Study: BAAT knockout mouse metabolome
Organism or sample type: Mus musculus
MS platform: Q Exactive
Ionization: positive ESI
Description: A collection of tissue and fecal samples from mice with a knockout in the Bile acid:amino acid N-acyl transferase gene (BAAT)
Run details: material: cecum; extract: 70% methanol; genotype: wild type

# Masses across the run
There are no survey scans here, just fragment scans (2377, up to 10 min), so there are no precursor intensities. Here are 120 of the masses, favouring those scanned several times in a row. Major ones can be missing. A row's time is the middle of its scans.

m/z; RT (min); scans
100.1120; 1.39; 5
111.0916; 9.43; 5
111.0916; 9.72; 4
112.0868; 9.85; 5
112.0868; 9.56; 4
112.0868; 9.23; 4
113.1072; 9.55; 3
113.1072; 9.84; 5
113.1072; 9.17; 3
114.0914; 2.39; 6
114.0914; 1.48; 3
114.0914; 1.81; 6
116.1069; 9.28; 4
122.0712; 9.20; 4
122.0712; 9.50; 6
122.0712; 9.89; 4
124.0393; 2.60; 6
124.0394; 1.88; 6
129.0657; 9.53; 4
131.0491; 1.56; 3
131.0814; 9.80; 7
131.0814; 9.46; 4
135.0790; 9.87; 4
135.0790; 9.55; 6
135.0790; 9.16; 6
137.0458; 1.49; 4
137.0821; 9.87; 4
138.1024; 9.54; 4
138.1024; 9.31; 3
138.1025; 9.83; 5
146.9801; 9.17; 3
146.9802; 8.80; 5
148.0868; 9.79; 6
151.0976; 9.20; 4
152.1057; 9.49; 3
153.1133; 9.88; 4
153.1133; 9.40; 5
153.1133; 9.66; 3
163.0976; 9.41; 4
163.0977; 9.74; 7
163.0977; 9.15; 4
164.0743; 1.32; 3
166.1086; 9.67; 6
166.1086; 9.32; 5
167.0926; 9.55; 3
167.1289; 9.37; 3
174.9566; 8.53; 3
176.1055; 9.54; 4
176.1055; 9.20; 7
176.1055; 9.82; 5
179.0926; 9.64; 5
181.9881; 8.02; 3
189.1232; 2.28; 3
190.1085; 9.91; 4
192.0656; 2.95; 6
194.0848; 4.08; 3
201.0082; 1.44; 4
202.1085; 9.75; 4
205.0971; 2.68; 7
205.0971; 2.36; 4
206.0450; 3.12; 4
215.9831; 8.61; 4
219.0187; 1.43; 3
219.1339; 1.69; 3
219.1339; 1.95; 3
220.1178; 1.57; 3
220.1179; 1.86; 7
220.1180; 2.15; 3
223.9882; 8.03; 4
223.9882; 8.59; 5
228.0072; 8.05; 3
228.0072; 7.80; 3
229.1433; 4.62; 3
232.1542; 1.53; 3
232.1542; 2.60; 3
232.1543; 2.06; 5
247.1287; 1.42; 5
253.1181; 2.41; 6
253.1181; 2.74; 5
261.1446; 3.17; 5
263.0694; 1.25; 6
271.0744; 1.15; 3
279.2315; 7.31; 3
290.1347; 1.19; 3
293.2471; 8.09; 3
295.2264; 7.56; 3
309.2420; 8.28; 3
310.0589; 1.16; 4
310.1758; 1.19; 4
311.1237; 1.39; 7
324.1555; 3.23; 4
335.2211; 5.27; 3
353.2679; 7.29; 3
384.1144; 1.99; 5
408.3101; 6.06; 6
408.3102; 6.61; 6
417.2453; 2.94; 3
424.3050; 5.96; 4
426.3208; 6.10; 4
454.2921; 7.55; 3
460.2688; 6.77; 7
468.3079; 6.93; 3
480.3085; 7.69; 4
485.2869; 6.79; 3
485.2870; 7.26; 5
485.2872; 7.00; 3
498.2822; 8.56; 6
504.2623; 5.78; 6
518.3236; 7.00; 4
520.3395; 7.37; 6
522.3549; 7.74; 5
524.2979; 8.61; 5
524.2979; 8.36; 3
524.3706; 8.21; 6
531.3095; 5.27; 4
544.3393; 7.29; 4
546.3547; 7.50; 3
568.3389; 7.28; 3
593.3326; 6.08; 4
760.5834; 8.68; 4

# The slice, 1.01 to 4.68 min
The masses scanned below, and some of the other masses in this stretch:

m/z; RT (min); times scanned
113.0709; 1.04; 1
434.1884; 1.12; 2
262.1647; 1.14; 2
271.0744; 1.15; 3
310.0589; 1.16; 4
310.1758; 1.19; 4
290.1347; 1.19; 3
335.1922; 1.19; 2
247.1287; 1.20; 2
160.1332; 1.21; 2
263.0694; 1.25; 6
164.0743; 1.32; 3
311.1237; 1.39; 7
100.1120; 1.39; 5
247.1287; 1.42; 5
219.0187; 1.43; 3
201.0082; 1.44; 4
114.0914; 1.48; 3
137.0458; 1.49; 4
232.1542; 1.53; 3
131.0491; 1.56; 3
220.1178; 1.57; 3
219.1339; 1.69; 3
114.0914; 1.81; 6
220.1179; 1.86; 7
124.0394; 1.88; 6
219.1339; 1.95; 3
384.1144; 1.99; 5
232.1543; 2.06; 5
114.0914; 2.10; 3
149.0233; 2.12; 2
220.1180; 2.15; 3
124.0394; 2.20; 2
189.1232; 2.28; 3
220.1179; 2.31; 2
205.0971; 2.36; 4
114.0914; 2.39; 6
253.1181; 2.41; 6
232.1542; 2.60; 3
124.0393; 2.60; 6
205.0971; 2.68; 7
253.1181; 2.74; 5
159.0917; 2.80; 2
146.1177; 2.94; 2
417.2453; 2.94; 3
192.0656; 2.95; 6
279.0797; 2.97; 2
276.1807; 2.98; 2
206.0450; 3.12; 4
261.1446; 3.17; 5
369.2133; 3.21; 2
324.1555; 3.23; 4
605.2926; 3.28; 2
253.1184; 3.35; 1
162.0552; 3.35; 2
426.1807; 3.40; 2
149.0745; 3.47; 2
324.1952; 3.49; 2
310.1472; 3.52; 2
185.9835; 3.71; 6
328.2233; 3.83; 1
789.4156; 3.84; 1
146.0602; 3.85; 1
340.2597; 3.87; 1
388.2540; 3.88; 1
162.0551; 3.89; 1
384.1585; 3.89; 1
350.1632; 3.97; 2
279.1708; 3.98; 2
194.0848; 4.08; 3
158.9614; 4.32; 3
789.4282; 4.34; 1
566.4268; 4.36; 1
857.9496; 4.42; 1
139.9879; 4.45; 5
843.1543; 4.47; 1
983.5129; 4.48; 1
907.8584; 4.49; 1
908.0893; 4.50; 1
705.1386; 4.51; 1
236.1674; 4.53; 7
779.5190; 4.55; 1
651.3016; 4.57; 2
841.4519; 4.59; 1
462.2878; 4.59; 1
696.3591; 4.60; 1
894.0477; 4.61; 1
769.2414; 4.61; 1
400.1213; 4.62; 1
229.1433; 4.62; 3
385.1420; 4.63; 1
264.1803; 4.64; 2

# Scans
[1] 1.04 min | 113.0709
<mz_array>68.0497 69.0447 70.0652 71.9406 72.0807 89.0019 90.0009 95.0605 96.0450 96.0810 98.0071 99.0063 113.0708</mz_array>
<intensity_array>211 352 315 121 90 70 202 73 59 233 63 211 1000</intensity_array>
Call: Composition C5H9N2O+; not identified further. Confidence 1.00.

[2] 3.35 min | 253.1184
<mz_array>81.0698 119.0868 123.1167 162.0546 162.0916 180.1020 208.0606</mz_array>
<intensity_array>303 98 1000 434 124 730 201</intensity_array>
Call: Neutral losses: C2H7N to 208.0606, C3H9NO2 to 162.0546. Likely formula C12H13NO4 ([M+NH4]+, ion C12H17N2O4+). A better scan would help confirm this. Confidence 0.86.

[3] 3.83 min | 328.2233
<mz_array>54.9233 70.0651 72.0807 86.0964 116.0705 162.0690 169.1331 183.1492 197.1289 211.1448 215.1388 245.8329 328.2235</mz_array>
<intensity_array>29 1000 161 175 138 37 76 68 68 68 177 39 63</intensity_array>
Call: Likely formula C16H29N3O4 ([M+H]+, ion C16H30N3O4+). Confidence 0.97.
Ranked candidates for C16H29N3O4 [M+H]+: 0.28 Ile-Pro-Val, CCC(C)C(N)C(=O)N1CCCC1C(=O)NC(C(=O)O)C(C)C; 0.10 Leu-Pro-Val, CC(C)CC(N)C(=O)N1CCCC1C(=O)NC(C(=O)O)C(C)C; 0.03 CCC(C)C(NC(=O)C1CCCN1C(=O)C(N)C(C)C)C(=O)O; 0.59 not listed

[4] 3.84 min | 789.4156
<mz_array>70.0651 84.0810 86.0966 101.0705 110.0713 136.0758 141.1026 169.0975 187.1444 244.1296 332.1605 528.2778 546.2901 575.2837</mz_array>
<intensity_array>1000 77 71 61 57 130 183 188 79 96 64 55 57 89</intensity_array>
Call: By mass alone: 169.0975 C8H13N2O2+, 141.1026 C7H13N2O+, 136.0758 C8H10NO+, 84.0810 C5H10N+, 70.0651 C4H8N+. Often a marker: 70.0651 (proline immonium); isomers are possible. Formula: undetermined. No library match.

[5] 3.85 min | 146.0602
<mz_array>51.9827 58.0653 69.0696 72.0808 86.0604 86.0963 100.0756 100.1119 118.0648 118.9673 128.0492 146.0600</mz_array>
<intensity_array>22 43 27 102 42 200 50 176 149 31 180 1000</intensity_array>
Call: Neutral losses: H2O to 128.0492, CO to 118.0648. Composition C9H8NO+; not identified further.

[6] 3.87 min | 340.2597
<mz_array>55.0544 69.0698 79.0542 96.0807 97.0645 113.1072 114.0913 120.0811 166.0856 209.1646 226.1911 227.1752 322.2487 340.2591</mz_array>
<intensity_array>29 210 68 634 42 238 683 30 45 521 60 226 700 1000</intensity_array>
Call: Neutral losses: H2O to 322.2487. Likely O=C1CCCCCNC(=O)CCCCCNC(=O)CCCCCN1 (C18H33N3O3, [M+H]+). Confidence 0.75.
Ranked candidates for C18H33N3O3 [M+H]+: 0.75 O=C1CCCCCNC(=O)CCCCCNC(=O)CCCCCN1; 0.25 not listed

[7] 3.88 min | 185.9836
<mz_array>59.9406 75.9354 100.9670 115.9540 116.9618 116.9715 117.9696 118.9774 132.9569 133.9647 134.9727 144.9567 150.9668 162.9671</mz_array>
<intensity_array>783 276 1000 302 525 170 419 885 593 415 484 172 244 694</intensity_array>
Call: Reads as inorganic or metal-containing ion. Confidence 0.80.

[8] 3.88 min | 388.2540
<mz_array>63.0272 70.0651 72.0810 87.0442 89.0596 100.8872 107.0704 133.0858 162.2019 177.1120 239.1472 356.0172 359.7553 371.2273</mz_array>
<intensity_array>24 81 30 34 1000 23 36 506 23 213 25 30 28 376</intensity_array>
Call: Neutral losses: NH3 to 371.2273. Likely Octaethylene glycol, OCCOCCOCCOCCOCCOCCOCCOCCO (C16H34O9, [M+NH4]+). Confidence 0.90.
Ranked candidates for C16H34O9 [M+NH4]+: 0.90 Octaethylene glycol, OCCOCCOCCOCCOCCOCCOCCOCCO; 0.10 not listed

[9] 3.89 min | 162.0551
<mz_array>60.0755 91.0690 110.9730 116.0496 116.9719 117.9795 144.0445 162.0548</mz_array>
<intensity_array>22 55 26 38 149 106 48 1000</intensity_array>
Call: Neutral losses: H2O to 144.0445, CH2O2 to 116.0496. Composition C9H8NO2+; not identified further. A better scan would help confirm this.

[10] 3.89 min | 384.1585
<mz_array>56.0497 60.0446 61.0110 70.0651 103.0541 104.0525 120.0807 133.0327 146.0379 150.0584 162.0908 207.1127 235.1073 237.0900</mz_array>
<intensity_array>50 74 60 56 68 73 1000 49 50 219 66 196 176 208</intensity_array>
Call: Fragment formulas: 235.1073 C12H15N2O3+, 207.1127 C11H15N2O2+, 150.0584 C5H12NO2S+, 120.0807 C8H10N+. Likely Phe-Ser-Met, CSCCC(NC(=O)C(CO)NC(=O)C(N)Cc1ccccc1)C(=O)O or a close isomer (C17H25N3O5S, [M+H]+). Confidence 0.74.

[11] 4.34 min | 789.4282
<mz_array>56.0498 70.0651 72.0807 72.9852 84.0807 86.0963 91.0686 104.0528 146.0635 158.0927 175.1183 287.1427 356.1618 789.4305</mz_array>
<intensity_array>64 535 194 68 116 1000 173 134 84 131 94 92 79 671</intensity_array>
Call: Fragments: 104.0528 C4H10NS+, 86.0963 C5H12N+, 72.0807 C4H10N+, 70.0651 C4H8N+. Ion formula probably C33H61N10O10S+. Confidence 0.71.

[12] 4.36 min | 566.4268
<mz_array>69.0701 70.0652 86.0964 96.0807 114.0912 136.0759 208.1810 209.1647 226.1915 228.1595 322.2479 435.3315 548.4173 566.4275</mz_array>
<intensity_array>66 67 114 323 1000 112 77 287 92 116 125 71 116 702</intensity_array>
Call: Neutral losses: H2O to 548.4173. Ion formula probably C30H56N5O5+. Confidence 0.59.
Ranked candidates for C30H55N5O5 [M+H]+: 0.48 O=C1CCCCCNC(=O)CCCCCNC(=O)CCCCCNC(=O)CCCCCNC(=O)CCCCCN1; 0.52 not listed

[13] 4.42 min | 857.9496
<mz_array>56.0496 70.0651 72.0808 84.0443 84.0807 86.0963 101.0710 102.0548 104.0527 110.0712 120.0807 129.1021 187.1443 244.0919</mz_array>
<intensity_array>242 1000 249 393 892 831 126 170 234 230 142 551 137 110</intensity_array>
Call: By mass alone: 129.1021 C6H13N2O+, 86.0963 C5H12N+, 84.0807 C5H10N+, 84.0443 C4H6NO+, 70.0651 C4H8N+. Often a marker: 86.0963 (leucine or isoleucine immonium), 84.0807 (lysine or pipecolate immonium), 84.0443 (glutamate or glutamine fragment); isomers are possible. Formula: undetermined. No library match.

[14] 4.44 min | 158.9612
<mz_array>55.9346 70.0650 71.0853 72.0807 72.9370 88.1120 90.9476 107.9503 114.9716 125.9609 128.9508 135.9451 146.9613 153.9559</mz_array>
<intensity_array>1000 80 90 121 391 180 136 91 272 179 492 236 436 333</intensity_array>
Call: Reads as inorganic or metal-containing ion. Confidence 0.80.

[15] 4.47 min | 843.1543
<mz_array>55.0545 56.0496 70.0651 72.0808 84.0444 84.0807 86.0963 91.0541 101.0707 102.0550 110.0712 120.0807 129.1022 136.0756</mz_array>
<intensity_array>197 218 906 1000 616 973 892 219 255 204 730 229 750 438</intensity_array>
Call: By mass alone: 129.1022 C6H13N2O+, 86.0963 C5H12N+, 84.0807 C5H10N+, 72.0808 C4H10N+, 70.0651 C4H8N+. Often a marker: 86.0963 (leucine or isoleucine immonium), 84.0807 (lysine or pipecolate immonium), 70.0651 (proline immonium); isomers are possible. Formula: undetermined. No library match.

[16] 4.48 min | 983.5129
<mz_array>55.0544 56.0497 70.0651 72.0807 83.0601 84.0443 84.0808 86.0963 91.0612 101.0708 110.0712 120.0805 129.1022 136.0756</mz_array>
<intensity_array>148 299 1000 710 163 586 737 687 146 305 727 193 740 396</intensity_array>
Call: By mass alone: 129.1022 C6H13N2O+, 110.0712 C5H8N3+, 84.0808 C5H10N+, 72.0807 C4H10N+, 70.0651 C4H8N+. Often a marker: 110.0712 (histidine immonium), 84.0808 (lysine or pipecolate immonium), 70.0651 (proline immonium); isomers are possible. Formula: undetermined. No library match.

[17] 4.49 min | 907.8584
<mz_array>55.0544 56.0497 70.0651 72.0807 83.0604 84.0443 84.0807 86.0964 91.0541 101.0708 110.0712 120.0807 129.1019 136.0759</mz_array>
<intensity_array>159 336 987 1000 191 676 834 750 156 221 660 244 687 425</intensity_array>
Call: By mass alone: 129.1019 C6H13N2O+, 86.0964 C5H12N+, 84.0807 C5H10N+, 72.0807 C4H10N+, 70.0651 C4H8N+. Often a marker: 86.0964 (leucine or isoleucine immonium), 84.0807 (lysine or pipecolate immonium), 70.0651 (proline immonium); isomers are possible. Formula: undetermined. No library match.

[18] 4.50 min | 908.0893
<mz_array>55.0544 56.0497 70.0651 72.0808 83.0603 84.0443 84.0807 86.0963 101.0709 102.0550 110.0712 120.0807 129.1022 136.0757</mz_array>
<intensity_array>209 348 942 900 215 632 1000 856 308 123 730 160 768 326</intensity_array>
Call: By mass alone: 129.1022 C6H13N2O+, 86.0963 C5H12N+, 84.0807 C5H10N+, 72.0808 C4H10N+, 70.0651 C4H8N+. Often a marker: 86.0963 (leucine or isoleucine immonium), 84.0807 (lysine or pipecolate immonium), 70.0651 (proline immonium); isomers are possible. Formula: undetermined. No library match.

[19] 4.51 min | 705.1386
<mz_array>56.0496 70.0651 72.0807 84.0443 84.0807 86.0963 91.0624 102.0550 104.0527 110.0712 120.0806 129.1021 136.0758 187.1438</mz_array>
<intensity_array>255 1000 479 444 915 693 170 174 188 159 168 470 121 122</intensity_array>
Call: By mass alone: 129.1021 C6H13N2O+, 86.0963 C5H12N+, 84.0807 C5H10N+, 72.0807 C4H10N+, 70.0651 C4H8N+. Often a marker: 86.0963 (leucine or isoleucine immonium), 84.0807 (lysine or pipecolate immonium), 70.0651 (proline immonium); isomers are possible. Formula: undetermined. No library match.

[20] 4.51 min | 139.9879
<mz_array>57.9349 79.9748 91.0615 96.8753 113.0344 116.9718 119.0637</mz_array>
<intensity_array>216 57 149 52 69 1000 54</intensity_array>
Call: Reads as inorganic or metal-containing ion. A better scan would help confirm this. Confidence 0.78.

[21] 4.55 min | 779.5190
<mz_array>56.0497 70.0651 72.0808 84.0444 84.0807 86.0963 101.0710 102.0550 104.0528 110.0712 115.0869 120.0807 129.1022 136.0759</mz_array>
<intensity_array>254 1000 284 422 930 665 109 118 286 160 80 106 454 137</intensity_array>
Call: By mass alone: 129.1022 C6H13N2O+, 86.0963 C5H12N+, 84.0807 C5H10N+, 84.0444 C4H6NO+, 70.0651 C4H8N+. Often a marker: 86.0963 (leucine or isoleucine immonium), 84.0807 (lysine or pipecolate immonium), 84.0444 (glutamate or glutamine fragment); isomers are possible. Formula: undetermined. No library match.

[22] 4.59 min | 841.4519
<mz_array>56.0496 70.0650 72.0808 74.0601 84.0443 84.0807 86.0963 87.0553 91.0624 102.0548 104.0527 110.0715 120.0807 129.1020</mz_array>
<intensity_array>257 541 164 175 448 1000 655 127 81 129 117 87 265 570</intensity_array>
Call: By mass alone: 129.1020 C6H13N2O+, 86.0963 C5H12N+, 84.0807 C5H10N+, 84.0443 C4H6NO+, 70.0650 C4H8N+. Often a marker: 86.0963 (leucine or isoleucine immonium), 84.0807 (lysine or pipecolate immonium), 84.0443 (glutamate or glutamine fragment); isomers are possible. Formula: undetermined. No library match.

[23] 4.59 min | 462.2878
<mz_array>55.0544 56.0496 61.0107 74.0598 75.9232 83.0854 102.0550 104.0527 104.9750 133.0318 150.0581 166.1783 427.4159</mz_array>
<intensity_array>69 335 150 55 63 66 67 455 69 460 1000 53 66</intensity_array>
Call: Ion formula probably C23H44NO6S+. Confidence 0.72.

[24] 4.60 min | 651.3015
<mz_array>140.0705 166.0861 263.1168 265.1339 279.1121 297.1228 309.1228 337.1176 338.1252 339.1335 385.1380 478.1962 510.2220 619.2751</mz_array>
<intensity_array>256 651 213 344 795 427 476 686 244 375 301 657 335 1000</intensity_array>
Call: Neutral losses: CH4O to 619.2751. Assigned ions: 619.2751 C33H39N4O8+, 279.1121 C17H15N2O2+. Likely formula C34H42N4O9 ([M+H]+, ion C34H43N4O9+). Confidence 0.81.
Ranked candidates for C34H42N4O9 [M+H]+: 0.06 COC(=O)C1C(=O)c2c([nH]c(CC3NC(=O)C(C)=C3CCO)c2C)C1c1[nH]c(CC2NC(=O)C(CCO)=C2C)c(C)c1CCC(=O)O (in silico); 0.04 COC(=O)C1C(=O)c2c([nH]c(Cc3[nH]c(C=O)c(C)c3CCO)c2C)C1c1[nH]c(CC2NC(=O)C(CO)C2C)c(C)c1CCC(=O)O (in silico); 0.90 not listed

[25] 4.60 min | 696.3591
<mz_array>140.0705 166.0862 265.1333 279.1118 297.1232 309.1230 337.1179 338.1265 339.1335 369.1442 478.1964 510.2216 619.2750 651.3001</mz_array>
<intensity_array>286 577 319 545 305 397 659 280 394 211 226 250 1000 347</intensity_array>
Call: Neutral losses: C2H7N to 651.3001. Ion formula probably C34H51N5NaO9+. This ion alone may not settle the call. Confidence 0.51.

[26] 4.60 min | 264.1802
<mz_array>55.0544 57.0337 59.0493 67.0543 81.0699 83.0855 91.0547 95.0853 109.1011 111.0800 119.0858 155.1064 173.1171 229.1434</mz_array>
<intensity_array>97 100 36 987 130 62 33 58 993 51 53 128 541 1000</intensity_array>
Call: Neutral losses: H2O + NH3 to 229.1434, C3H9NO2 to 173.1171. A weak lead: MG 9:1;O, C12H22O5, [M+NH4]+. Confidence 0.55.

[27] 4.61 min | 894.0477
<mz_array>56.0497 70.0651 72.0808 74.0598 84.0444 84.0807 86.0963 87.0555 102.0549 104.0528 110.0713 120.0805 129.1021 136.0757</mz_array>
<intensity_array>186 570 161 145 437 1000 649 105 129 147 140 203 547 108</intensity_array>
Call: By mass alone: 129.1021 C6H13N2O+, 86.0963 C5H12N+, 84.0807 C5H10N+, 84.0444 C4H6NO+, 70.0651 C4H8N+. Often a marker: 86.0963 (leucine or isoleucine immonium), 84.0807 (lysine or pipecolate immonium), 84.0444 (glutamate or glutamine fragment); isomers are possible. Formula: undetermined. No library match.

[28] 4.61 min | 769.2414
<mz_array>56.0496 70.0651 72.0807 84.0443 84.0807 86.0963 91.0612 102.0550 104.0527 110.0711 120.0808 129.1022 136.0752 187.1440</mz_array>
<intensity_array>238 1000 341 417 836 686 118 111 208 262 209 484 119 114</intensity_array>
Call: By mass alone: 129.1022 C6H13N2O+, 86.0963 C5H12N+, 84.0807 C5H10N+, 84.0443 C4H6NO+, 70.0651 C4H8N+. Often a marker: 86.0963 (leucine or isoleucine immonium), 84.0807 (lysine or pipecolate immonium), 84.0443 (glutamate or glutamine fragment); isomers are possible. Formula: undetermined. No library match.

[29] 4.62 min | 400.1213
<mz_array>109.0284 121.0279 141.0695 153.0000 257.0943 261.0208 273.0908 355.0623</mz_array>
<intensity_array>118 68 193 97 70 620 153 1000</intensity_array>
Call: Ion formula probably C21H22NO5S+. Confidence 0.77.

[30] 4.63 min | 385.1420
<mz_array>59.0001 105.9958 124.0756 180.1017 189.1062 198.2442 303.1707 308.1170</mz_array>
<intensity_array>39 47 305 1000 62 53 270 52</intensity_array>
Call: By mass alone: 124.0756 C7H10NO+. Candidate ion formulas, none certain: C17H25N2O6S+ 0.54. The first would be C17H24N2O6S as [M+H]+. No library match.

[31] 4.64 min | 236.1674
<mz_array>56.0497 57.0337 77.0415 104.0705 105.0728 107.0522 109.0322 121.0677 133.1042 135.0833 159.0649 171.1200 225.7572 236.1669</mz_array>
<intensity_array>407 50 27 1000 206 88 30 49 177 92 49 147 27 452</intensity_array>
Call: Candidate ion formulas, none certain: C11H26NO2S+ 0.81. The first would be C11H25NO2S as [M+H]+. Assuming C11H26NO2S+: assigned product ions: 171.1200 C10H19S+, 133.1042 C7H17S+, 104.0705 C4H10NO2+, 56.0497 C3H6N+. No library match.

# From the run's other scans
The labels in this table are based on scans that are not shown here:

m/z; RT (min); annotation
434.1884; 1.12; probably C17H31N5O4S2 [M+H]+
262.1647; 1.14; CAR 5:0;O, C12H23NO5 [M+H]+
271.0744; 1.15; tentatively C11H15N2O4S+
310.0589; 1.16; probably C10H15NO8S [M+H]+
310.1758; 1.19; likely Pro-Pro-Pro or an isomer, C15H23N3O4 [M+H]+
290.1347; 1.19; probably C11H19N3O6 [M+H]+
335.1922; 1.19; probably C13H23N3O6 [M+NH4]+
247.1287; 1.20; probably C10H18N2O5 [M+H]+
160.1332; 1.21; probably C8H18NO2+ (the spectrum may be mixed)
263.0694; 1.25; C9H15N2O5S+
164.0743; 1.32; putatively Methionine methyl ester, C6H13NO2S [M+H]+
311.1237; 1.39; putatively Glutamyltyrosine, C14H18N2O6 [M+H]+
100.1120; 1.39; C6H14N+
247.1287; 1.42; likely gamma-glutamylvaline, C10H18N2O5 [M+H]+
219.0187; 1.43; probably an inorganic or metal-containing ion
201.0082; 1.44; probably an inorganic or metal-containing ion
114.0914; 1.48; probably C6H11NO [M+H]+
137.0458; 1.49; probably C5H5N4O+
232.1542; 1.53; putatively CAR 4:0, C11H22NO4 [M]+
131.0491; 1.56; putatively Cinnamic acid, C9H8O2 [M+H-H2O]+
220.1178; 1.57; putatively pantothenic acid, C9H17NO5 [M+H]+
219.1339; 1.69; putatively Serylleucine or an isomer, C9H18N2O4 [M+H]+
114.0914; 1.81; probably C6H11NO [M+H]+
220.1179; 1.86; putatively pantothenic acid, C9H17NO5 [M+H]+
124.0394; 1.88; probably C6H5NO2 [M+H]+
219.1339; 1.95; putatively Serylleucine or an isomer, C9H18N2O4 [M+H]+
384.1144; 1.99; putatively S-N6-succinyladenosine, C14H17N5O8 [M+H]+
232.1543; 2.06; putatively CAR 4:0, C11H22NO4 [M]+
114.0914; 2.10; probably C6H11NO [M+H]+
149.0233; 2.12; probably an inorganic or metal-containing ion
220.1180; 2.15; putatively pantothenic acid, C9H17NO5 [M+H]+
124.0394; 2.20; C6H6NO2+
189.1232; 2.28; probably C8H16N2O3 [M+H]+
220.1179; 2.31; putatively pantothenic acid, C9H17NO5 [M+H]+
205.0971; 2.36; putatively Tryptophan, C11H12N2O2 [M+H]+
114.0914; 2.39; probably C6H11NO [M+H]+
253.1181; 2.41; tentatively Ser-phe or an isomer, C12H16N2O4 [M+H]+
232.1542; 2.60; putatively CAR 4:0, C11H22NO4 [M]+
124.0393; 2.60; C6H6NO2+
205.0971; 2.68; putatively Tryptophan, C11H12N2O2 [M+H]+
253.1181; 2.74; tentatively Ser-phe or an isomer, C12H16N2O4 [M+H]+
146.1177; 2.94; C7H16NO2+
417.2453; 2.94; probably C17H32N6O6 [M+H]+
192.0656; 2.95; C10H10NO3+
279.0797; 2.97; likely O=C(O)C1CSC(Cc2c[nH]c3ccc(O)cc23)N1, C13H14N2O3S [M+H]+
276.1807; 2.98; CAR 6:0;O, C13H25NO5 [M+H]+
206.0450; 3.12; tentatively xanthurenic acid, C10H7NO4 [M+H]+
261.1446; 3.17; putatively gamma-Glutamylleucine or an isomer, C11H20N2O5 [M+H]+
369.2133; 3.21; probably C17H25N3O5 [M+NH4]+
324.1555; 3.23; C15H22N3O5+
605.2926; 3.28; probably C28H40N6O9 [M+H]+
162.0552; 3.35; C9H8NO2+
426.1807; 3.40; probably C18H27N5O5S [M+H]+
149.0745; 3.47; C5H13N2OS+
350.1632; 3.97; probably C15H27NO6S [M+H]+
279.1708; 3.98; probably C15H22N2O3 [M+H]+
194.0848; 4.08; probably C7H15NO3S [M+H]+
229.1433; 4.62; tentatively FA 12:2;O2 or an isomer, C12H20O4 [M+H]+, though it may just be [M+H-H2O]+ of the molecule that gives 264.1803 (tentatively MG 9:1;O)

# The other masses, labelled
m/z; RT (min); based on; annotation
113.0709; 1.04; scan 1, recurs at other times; C5H9N2O+ (perhaps background, or a peak's tail)
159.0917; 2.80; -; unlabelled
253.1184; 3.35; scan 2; probably C12H13NO4 [M+NH4]+
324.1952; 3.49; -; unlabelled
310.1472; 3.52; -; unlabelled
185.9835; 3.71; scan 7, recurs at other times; probably an inorganic or metal-containing ion (perhaps background, or a peak's tail)
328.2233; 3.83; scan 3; probably C16H29N3O4 [M+H]+
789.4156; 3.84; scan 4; unlabelled
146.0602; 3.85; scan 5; probably C9H8NO+
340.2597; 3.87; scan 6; likely O=C1CCCCCNC(=O)CCCCCNC(=O)CCCCCN1, C18H33N3O3 [M+H]+, usually a lab contaminant
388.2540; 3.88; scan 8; likely Octaethylene glycol, C16H34O9 [M+NH4]+, usually a lab contaminant
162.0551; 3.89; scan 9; probably C9H8NO2+
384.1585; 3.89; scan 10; likely Phe-Ser-Met or an isomer, C17H25N3O5S [M+H]+
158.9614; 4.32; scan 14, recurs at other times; probably an inorganic or metal-containing ion (perhaps background, or a peak's tail)
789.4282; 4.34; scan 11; tentatively C33H61N10O10S+
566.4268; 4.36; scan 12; tentatively C30H56N5O5+
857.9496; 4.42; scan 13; unlabelled
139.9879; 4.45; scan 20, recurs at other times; probably an inorganic or metal-containing ion (perhaps background, or a peak's tail)
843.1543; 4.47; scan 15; unlabelled
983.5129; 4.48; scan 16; unlabelled
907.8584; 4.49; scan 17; unlabelled
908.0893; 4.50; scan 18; unlabelled
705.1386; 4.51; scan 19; unlabelled
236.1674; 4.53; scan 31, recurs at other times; unlabelled (perhaps background, or a peak's tail)
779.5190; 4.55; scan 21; unlabelled
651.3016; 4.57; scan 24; probably C34H42N4O9 [M+H]+
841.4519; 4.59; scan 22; unlabelled
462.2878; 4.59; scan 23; tentatively C23H44NO6S+
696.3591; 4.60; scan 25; tentatively C34H51N5NaO9+
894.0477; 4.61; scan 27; unlabelled
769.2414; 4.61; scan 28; unlabelled
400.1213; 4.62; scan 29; tentatively C21H22NO5S+
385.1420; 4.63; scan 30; unlabelled
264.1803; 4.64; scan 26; tentatively MG 9:1;O, C12H22O5 [M+NH4]+